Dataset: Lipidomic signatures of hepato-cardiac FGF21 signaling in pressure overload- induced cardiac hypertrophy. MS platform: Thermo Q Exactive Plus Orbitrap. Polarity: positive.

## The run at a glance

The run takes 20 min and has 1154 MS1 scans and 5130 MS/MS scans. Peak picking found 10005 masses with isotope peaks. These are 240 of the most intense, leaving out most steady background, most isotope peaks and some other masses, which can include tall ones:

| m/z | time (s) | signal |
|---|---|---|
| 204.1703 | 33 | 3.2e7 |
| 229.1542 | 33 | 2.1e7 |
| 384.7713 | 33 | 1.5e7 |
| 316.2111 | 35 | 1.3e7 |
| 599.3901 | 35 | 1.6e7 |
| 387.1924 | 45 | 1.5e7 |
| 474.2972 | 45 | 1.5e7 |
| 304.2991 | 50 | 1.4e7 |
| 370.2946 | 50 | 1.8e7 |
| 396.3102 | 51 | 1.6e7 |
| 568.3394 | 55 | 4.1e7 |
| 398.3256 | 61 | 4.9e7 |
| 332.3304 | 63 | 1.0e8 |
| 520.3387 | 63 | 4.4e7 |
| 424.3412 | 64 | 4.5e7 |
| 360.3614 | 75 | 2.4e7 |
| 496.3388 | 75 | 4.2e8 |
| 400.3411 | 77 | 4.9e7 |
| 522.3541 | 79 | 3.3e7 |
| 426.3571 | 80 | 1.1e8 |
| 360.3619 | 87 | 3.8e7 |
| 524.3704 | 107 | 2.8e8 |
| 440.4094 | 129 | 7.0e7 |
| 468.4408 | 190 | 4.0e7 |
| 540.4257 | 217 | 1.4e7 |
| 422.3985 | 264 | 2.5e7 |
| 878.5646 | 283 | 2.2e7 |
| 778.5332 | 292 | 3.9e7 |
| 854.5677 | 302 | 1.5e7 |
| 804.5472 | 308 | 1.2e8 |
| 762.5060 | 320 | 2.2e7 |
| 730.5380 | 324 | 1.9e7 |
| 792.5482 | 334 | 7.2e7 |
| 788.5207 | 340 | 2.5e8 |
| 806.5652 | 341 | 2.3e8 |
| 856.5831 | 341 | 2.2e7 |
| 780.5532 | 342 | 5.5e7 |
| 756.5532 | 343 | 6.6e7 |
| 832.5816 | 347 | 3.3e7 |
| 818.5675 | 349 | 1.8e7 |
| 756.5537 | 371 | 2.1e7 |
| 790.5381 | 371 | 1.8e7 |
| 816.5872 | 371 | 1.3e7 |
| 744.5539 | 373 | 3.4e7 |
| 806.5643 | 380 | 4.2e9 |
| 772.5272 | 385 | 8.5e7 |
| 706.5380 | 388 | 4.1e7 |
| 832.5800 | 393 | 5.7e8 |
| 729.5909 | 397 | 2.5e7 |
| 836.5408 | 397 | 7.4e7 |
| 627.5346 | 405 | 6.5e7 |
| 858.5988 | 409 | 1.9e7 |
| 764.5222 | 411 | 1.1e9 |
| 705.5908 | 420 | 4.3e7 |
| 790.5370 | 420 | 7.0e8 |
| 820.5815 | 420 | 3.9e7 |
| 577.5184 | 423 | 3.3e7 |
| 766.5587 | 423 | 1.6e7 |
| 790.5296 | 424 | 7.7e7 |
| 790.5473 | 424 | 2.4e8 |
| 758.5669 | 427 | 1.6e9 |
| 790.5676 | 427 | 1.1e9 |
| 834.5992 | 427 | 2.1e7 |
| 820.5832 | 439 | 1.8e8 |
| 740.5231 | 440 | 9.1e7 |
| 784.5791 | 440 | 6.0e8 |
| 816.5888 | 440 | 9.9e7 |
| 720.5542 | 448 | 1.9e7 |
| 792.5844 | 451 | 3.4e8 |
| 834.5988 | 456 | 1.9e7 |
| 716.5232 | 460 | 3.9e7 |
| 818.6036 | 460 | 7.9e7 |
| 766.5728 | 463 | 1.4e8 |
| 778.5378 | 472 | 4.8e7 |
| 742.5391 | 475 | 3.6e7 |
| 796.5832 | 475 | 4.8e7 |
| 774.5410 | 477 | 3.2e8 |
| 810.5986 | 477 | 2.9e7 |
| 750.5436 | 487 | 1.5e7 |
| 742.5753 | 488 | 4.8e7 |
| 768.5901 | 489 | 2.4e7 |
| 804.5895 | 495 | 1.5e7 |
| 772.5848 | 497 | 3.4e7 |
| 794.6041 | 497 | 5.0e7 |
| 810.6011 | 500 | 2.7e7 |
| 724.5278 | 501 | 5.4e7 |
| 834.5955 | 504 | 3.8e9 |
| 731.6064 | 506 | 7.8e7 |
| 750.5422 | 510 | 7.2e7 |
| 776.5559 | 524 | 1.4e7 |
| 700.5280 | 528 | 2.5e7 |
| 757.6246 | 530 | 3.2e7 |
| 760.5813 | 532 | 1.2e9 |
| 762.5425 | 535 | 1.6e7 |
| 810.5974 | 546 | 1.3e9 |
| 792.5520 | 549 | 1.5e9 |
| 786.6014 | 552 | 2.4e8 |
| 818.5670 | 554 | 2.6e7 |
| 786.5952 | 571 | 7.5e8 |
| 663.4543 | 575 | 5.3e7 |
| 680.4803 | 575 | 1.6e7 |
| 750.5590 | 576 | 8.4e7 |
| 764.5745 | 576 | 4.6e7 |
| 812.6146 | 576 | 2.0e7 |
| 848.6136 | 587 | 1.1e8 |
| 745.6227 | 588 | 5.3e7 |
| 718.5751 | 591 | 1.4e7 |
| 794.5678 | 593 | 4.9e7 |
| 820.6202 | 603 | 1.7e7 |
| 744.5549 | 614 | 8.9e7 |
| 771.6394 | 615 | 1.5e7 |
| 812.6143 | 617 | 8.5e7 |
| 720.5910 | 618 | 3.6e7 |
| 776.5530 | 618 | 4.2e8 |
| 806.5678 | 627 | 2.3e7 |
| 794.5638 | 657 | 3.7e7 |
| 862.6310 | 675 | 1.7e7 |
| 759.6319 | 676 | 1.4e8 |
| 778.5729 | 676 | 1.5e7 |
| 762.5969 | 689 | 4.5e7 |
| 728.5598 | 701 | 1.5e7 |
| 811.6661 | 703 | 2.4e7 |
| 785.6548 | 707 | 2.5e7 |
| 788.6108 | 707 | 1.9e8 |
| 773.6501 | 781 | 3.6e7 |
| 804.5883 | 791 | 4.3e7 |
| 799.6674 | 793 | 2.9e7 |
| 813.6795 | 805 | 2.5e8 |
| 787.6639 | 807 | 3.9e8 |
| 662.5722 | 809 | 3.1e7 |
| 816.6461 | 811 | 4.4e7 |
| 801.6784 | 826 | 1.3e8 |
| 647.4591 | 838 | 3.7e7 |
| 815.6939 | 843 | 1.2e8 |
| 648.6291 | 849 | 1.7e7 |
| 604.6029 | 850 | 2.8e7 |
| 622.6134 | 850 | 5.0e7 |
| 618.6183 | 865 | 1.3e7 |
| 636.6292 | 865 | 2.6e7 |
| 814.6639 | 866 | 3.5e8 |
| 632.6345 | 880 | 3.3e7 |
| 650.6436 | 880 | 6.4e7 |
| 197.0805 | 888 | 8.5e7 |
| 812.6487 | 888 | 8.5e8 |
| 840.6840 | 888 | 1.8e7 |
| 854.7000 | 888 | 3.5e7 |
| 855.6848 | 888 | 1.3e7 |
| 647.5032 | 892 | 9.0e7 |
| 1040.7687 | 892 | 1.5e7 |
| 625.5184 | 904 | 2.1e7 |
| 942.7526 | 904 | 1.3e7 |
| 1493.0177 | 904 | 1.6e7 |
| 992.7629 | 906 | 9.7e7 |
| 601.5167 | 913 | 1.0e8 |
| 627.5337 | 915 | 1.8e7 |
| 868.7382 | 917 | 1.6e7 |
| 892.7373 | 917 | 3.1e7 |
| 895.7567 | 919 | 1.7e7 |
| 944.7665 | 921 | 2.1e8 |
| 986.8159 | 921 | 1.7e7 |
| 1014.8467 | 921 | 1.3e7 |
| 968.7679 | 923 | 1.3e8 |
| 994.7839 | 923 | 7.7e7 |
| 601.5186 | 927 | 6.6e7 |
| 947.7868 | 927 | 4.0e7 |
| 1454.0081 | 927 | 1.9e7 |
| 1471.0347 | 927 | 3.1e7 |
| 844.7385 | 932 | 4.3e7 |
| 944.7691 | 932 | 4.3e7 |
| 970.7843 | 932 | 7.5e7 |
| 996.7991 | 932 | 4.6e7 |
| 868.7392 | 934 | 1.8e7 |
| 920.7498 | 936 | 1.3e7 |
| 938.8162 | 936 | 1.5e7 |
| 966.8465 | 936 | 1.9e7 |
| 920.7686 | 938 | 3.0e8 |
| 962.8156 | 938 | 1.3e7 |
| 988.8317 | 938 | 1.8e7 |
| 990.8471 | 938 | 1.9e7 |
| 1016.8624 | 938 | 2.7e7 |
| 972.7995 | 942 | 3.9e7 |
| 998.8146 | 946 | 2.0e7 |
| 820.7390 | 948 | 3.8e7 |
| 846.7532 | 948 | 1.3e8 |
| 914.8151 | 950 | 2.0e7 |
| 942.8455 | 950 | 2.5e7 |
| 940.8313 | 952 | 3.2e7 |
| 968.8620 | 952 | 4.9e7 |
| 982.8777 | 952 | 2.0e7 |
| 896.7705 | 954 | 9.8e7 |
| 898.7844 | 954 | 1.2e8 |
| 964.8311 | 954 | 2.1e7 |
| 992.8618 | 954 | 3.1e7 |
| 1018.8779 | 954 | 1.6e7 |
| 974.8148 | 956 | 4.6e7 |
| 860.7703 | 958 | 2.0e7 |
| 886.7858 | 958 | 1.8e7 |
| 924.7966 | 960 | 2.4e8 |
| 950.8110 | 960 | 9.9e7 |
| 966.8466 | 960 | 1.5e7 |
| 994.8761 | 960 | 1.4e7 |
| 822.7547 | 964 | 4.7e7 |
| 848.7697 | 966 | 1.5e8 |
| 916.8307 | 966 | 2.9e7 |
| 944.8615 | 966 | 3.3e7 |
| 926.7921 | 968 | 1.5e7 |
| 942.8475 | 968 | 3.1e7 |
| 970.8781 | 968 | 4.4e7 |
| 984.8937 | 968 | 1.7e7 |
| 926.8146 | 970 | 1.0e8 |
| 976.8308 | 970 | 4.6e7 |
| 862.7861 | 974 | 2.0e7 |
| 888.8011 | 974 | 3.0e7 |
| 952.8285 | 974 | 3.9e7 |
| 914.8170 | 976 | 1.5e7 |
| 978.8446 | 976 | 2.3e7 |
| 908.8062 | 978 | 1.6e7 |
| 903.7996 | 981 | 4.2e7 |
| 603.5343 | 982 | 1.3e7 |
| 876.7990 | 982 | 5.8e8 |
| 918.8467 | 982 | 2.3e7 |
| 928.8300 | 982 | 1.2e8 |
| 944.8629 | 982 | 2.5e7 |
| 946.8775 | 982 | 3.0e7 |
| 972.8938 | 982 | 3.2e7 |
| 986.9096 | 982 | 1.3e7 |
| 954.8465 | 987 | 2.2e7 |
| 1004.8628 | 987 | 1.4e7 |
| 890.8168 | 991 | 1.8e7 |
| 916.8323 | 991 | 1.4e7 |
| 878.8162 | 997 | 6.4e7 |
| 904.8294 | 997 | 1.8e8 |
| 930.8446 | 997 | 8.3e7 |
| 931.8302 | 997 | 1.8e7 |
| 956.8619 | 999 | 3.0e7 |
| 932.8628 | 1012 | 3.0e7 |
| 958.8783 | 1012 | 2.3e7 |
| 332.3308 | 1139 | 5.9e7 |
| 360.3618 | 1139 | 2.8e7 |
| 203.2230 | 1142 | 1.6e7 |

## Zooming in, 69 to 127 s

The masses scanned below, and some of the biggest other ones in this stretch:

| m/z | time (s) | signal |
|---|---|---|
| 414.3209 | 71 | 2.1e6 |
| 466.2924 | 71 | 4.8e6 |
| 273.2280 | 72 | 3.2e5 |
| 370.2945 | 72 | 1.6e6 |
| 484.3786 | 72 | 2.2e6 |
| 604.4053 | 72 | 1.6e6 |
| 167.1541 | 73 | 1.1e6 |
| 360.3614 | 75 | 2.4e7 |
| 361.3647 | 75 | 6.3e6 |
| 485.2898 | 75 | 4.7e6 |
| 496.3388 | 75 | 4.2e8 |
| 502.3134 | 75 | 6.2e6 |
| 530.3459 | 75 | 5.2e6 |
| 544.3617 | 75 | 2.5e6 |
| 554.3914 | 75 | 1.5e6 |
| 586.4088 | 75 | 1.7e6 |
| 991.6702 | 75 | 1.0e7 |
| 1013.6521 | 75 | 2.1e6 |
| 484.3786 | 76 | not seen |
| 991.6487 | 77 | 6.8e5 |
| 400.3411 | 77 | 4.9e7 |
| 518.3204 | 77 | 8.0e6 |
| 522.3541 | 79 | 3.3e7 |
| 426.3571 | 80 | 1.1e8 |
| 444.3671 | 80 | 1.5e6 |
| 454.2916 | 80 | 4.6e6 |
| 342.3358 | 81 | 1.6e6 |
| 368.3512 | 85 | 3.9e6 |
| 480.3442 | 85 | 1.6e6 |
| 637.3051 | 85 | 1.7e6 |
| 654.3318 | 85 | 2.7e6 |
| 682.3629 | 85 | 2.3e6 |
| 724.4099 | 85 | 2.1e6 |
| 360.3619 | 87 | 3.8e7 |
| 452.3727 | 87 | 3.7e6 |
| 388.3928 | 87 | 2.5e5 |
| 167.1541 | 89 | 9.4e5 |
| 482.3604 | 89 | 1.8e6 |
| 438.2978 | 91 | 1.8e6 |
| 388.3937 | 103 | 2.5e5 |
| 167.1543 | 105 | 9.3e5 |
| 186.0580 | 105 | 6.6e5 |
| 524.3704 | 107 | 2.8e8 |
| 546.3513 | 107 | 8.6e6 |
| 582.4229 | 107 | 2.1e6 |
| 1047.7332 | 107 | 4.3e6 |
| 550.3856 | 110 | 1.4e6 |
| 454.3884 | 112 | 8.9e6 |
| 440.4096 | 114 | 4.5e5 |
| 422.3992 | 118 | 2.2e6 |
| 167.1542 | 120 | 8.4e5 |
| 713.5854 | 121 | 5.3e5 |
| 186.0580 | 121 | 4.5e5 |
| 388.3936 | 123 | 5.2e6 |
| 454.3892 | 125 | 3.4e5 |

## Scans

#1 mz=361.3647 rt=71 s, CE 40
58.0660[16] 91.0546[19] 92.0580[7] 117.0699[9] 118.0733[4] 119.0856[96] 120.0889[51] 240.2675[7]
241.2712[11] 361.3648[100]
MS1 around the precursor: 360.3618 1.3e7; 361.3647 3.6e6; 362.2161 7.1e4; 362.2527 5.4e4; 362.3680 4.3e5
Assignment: Ion C25H46N+, likely [M]+ of C25H46N; structure open. Likely class: Benzene and substituted derivatives. The selected precursor is its M+1 isotope peak.

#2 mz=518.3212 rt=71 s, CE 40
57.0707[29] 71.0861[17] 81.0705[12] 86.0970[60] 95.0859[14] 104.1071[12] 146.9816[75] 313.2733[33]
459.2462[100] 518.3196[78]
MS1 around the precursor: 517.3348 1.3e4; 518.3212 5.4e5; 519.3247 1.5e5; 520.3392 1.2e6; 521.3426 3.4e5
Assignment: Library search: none. No confident formula. Low-mass fragments fit 104.1071 C5H14NO+, 95.0859 C7H11+, 86.0970 C5H12N+, 71.0861 C5H11+, 57.0707 C4H9+. Often a marker: 86.0970 (leucine or isoleucine immonium); isomers are possible.

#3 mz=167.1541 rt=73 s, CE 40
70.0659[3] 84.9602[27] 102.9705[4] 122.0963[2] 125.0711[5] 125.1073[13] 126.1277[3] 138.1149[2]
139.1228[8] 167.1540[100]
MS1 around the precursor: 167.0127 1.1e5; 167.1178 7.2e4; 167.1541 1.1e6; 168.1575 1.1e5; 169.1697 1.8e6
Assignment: Assigned product ions: 139.1228 C8H15N2+, 125.1073 C7H13N2+. The ion is C10H19N2+.

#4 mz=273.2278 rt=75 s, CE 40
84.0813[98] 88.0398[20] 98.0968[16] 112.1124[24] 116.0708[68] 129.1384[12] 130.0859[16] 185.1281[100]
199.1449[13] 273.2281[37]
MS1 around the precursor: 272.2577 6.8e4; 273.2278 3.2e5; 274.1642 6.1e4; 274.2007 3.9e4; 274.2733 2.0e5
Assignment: Assigned ions: 185.1281 C9H17N2O2+, 130.0859 C6H12NO2+, 116.0708 C5H10NO2+, 112.1124 C7H14N+, 88.0398 C3H6NO2+, 84.0813 C5H10N+. Ion C13H29N4O2+, likely [M+H]+ of C13H28N4O2; structure open.

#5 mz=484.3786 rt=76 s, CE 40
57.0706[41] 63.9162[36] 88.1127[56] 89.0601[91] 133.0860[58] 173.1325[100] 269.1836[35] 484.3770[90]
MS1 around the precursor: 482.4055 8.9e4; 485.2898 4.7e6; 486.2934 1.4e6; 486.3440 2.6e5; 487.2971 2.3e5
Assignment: Best ion formula, uncertain: C31H50NO3+.

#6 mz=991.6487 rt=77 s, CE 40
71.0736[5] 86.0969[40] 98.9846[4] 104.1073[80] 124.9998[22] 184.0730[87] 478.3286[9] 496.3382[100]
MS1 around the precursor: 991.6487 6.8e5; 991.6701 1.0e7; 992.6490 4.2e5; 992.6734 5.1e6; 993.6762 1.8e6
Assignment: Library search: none. No confident formula. Low-mass fragments fit 104.1073 C5H14NO+, 86.0969 C5H12N+. Often a marker: 104.1073 (choline); isomers are possible. The spectrum may be mixed.

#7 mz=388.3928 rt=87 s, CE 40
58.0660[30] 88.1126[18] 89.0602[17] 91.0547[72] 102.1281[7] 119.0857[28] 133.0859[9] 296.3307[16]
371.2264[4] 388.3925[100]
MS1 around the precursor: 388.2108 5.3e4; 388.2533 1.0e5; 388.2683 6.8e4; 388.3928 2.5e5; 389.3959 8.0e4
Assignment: Assigned product ions: 119.0857 C9H11+, 91.0547 C7H7+, 58.0660 C3H8N+. [M]+ of C27H50N; probably N-Benzyldimethylstearyl ammonium, CCCCCCCCCCCCCCCCCC[N+](C)(C)Cc1ccccc1 or a near isomer. Likely class: Benzene and substituted derivatives. The spectrum may be mixed.

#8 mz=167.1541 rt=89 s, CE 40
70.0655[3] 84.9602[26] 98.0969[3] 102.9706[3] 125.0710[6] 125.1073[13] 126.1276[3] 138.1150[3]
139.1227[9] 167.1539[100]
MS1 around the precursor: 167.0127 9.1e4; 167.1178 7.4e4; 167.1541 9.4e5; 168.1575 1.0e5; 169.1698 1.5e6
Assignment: The ion is C10H19N2+.

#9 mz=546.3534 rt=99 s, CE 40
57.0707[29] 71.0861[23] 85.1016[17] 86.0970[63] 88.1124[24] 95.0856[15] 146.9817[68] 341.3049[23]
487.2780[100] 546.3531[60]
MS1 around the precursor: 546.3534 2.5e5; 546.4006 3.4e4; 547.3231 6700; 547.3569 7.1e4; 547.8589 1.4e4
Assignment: The ion is C26H54NNaO7P+. Likely class: Glycerophospholipids.

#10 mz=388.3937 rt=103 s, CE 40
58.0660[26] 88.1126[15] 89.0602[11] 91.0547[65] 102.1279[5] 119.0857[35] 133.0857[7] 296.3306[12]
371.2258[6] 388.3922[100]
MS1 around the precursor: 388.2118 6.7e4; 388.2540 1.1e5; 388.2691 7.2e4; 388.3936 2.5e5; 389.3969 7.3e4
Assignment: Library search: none. No confident formula. Low-mass fragments fit 119.0857 C9H11+, 91.0547 C7H7+, 89.0602 C4H9O2+, 88.1126 C5H14N+, 58.0660 C3H8N+. Often a marker: 91.0547 (benzyl or tropylium), 89.0602 (polyethylene glycol unit); isomers are possible. The spectrum may be mixed.

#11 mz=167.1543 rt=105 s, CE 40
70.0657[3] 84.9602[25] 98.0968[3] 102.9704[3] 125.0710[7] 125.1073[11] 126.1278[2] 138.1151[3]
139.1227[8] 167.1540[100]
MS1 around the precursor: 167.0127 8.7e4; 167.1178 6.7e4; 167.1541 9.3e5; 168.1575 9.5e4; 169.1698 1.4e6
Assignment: The ion is C10H19N2+.

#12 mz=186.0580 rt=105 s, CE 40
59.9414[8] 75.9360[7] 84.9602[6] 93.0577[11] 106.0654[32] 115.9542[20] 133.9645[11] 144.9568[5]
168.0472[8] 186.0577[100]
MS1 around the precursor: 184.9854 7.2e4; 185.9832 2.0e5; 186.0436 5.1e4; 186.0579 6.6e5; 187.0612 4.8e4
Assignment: Best ion formula, uncertain: C8H12NO2S+. The call may need more than this one scan.

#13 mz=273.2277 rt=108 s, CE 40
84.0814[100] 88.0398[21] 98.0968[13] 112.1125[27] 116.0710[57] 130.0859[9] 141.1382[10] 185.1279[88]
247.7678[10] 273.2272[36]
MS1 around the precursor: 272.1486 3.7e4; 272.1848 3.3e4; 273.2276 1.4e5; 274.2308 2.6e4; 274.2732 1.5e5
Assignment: Assigned ions: 185.1279 C9H17N2O2+, 116.0710 C5H10NO2+, 84.0814 C5H10N+. Ion C13H29N4O2+, likely [M+H]+ of C13H28N4O2; structure open.

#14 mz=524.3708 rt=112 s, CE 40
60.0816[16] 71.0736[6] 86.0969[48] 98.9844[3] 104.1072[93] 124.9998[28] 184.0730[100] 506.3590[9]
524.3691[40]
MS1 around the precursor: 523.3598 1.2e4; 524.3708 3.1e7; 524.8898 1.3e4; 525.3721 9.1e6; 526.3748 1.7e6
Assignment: This mass peaks at the same time as that of scan 9, and the two masses fit one molecule, C26H54NO7P, as [M+Na]+ there and [M+H]+ here. LPC 18:0, C26H54NO7P, [M+H]+; lysophosphatidylcholine by its class-specific fragments. The spectrum gives chain length, not branching or attachment site.

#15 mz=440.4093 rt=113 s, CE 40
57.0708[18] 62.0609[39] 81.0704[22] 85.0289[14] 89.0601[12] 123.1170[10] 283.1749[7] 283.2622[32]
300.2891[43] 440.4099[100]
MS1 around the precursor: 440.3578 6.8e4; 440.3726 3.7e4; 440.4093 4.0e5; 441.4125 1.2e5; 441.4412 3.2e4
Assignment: Ion C27H54NO3+, likely [M+H]+ of C27H53NO3; structure open. A better scan would help confirm this.
Candidates for C27H53NO3 [M+H]+, with the chance of each: CCCCCCCCCCCCCCCC(=O)OCCN1C(C)(C)CC(O)CC1(C)C (in silico), p=0.18 | something else, p=0.82

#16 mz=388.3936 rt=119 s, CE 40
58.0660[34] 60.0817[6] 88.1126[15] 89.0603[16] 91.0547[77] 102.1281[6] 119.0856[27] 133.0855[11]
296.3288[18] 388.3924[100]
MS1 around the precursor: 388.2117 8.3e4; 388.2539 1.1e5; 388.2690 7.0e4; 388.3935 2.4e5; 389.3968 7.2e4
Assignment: [M]+ of C27H50N; probably N-Benzyldimethylstearyl ammonium, CCCCCCCCCCCCCCCCCC[N+](C)(C)Cc1ccccc1 or a near isomer. Likely class: Benzene and substituted derivatives. The spectrum may be mixed.

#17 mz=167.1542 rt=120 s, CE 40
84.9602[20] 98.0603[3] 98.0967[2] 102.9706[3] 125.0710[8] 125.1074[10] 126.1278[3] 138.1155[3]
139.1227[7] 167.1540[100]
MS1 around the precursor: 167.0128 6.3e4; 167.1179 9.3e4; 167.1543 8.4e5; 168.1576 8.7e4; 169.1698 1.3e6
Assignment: Assigned ions: 139.1227 C8H15N2+, 126.1278 C8H16N+, 125.1074 C7H13N2+. The ion is C10H19N2+.

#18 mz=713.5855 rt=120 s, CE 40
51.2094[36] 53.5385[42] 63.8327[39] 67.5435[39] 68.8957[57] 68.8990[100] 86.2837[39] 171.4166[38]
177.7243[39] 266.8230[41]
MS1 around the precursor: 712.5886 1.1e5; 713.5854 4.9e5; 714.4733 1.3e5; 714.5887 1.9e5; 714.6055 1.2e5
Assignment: Best ion formula, uncertain: C49H77O3+. Much of the strong signal is not assigned to this ion.

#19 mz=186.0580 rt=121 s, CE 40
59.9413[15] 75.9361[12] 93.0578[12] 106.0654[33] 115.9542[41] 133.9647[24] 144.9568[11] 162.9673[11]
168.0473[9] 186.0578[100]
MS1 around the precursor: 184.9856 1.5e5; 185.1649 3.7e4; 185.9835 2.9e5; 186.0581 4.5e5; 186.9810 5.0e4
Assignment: Best ion formula, uncertain: C8H12NO2S+. The call may need more than this one scan.

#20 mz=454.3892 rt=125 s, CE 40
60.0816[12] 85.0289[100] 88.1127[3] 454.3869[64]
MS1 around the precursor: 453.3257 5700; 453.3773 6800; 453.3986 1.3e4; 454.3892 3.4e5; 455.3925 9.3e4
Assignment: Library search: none. Formula candidates: C27H52NO4+, score 0.88. Low-mass fragments fit 85.0289 C4H5O2+, 60.0816 C3H10N+. Often a marker: 85.0289 (the acylcarnitine marker); isomers are possible.

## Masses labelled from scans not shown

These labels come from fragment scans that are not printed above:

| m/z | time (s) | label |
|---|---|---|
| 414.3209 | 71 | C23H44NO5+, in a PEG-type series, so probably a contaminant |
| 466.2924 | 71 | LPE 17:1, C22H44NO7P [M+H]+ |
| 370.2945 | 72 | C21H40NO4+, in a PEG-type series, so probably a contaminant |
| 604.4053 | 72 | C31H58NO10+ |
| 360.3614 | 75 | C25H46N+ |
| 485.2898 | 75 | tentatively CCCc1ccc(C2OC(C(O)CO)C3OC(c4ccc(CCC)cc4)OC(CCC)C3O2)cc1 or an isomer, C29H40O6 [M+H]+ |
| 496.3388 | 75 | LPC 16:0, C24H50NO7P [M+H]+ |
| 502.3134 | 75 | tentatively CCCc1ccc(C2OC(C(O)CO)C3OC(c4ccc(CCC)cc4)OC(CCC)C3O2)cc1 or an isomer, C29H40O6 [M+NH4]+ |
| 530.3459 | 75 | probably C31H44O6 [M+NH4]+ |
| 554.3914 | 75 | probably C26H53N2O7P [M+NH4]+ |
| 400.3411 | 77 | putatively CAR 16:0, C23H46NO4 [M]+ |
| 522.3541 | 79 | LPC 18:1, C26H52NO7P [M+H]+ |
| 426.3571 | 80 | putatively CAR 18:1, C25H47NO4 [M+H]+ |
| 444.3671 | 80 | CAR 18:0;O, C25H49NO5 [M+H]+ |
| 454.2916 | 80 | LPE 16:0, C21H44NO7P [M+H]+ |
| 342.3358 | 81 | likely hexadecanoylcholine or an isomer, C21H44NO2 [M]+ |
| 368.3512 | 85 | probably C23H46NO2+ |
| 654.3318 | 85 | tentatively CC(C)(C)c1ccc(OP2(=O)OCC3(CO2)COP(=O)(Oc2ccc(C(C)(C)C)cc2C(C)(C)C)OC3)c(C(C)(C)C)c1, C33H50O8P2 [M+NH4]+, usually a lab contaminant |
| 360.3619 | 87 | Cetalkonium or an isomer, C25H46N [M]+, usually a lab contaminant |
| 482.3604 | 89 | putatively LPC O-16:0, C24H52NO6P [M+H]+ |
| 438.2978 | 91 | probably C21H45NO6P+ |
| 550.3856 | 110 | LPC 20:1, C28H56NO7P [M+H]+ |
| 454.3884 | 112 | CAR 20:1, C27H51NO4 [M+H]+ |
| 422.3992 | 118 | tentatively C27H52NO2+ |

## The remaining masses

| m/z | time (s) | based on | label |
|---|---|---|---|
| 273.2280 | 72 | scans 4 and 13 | probably C13H28N4O2 [M+H]+ |
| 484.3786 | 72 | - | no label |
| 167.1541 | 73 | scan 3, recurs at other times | probably C10H19N2+ (perhaps background, or a peak's tail) |
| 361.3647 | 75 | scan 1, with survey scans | probably an isotope peak of 360.3614 |
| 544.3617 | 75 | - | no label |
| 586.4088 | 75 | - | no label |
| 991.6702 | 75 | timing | probably [2M+H]+ of the molecule that gives 496.3388 (LPC 16:0) |
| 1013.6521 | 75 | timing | probably [2M+Na]+ of the molecule that gives 496.3388 (LPC 16:0) |
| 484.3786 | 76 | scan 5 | tentatively C31H50NO3+ (not in the survey scan, so doubtful) |
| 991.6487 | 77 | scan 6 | no label |
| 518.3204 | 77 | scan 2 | no label |
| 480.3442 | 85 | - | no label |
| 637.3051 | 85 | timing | probably [M+H]+ of the molecule that gives 654.3318 (C33H50O8P2), usually a lab contaminant |
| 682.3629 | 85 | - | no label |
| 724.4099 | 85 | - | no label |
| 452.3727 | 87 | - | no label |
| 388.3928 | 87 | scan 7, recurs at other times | likely N-Benzyldimethylstearyl ammonium or an isomer, C27H50N [M]+ (the spectrum may be mixed), usually a lab contaminant (perhaps background, or a peak's tail) |
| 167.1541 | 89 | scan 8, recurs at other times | C10H19N2+ (perhaps background, or a peak's tail) |
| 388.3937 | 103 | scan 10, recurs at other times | no label (perhaps background, or a peak's tail) |
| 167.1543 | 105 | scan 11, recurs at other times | probably C10H19N2+ (perhaps background, or a peak's tail) |
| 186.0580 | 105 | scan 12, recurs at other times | tentatively C8H12NO2S+ (perhaps background, or a peak's tail) |
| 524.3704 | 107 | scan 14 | LPC 18:0, C26H54NO7P [M+H]+ |
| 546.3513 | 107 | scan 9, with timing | probably [M+Na]+ of the molecule that gives 524.3704 (LPC 18:0) |
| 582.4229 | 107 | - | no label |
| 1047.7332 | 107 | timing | probably [2M+H]+ of the molecule that gives 524.3704 (LPC 18:0) |
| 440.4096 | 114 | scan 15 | probably C27H53NO3 [M+H]+ |
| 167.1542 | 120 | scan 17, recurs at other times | probably C10H19N2+ (perhaps background, or a peak's tail) |
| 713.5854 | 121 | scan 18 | tentatively C49H77O3+ (the spectrum may be mixed) |
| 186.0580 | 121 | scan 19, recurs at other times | tentatively C8H12NO2S+ (perhaps background, or a peak's tail) |
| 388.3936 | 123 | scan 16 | likely N-Benzyldimethylstearyl ammonium or an isomer, C27H50N [M]+ (the spectrum may be mixed), usually a lab contaminant |
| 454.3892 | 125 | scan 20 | no label |

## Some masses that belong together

- At 75 s, 3 masses probably come from one molecule, LPC 16:0 (C24H50NO7P): 496.3388 [M+H]+, 991.6702 [2M+H]+ and 1013.6521 [2M+Na]+.
- At 85 s, 2 masses probably come from one molecule, tentatively CC(C)(C)c1ccc(OP2(=O)OCC3(CO2)COP(=O)(Oc2ccc(C(C)(C)C)cc2C(C)(C)C)OC3)c(C(C)(C)C)c1 (C33H50O8P2), usually a lab contaminant: 654.3318 [M+NH4]+ and 637.3051 [M+H]+.
- At 107 s, 3 masses probably come from one molecule, LPC 18:0 (C26H54NO7P): 524.3704 [M+H]+, 546.3513 [M+Na]+ and 1047.7332 [2M+H]+.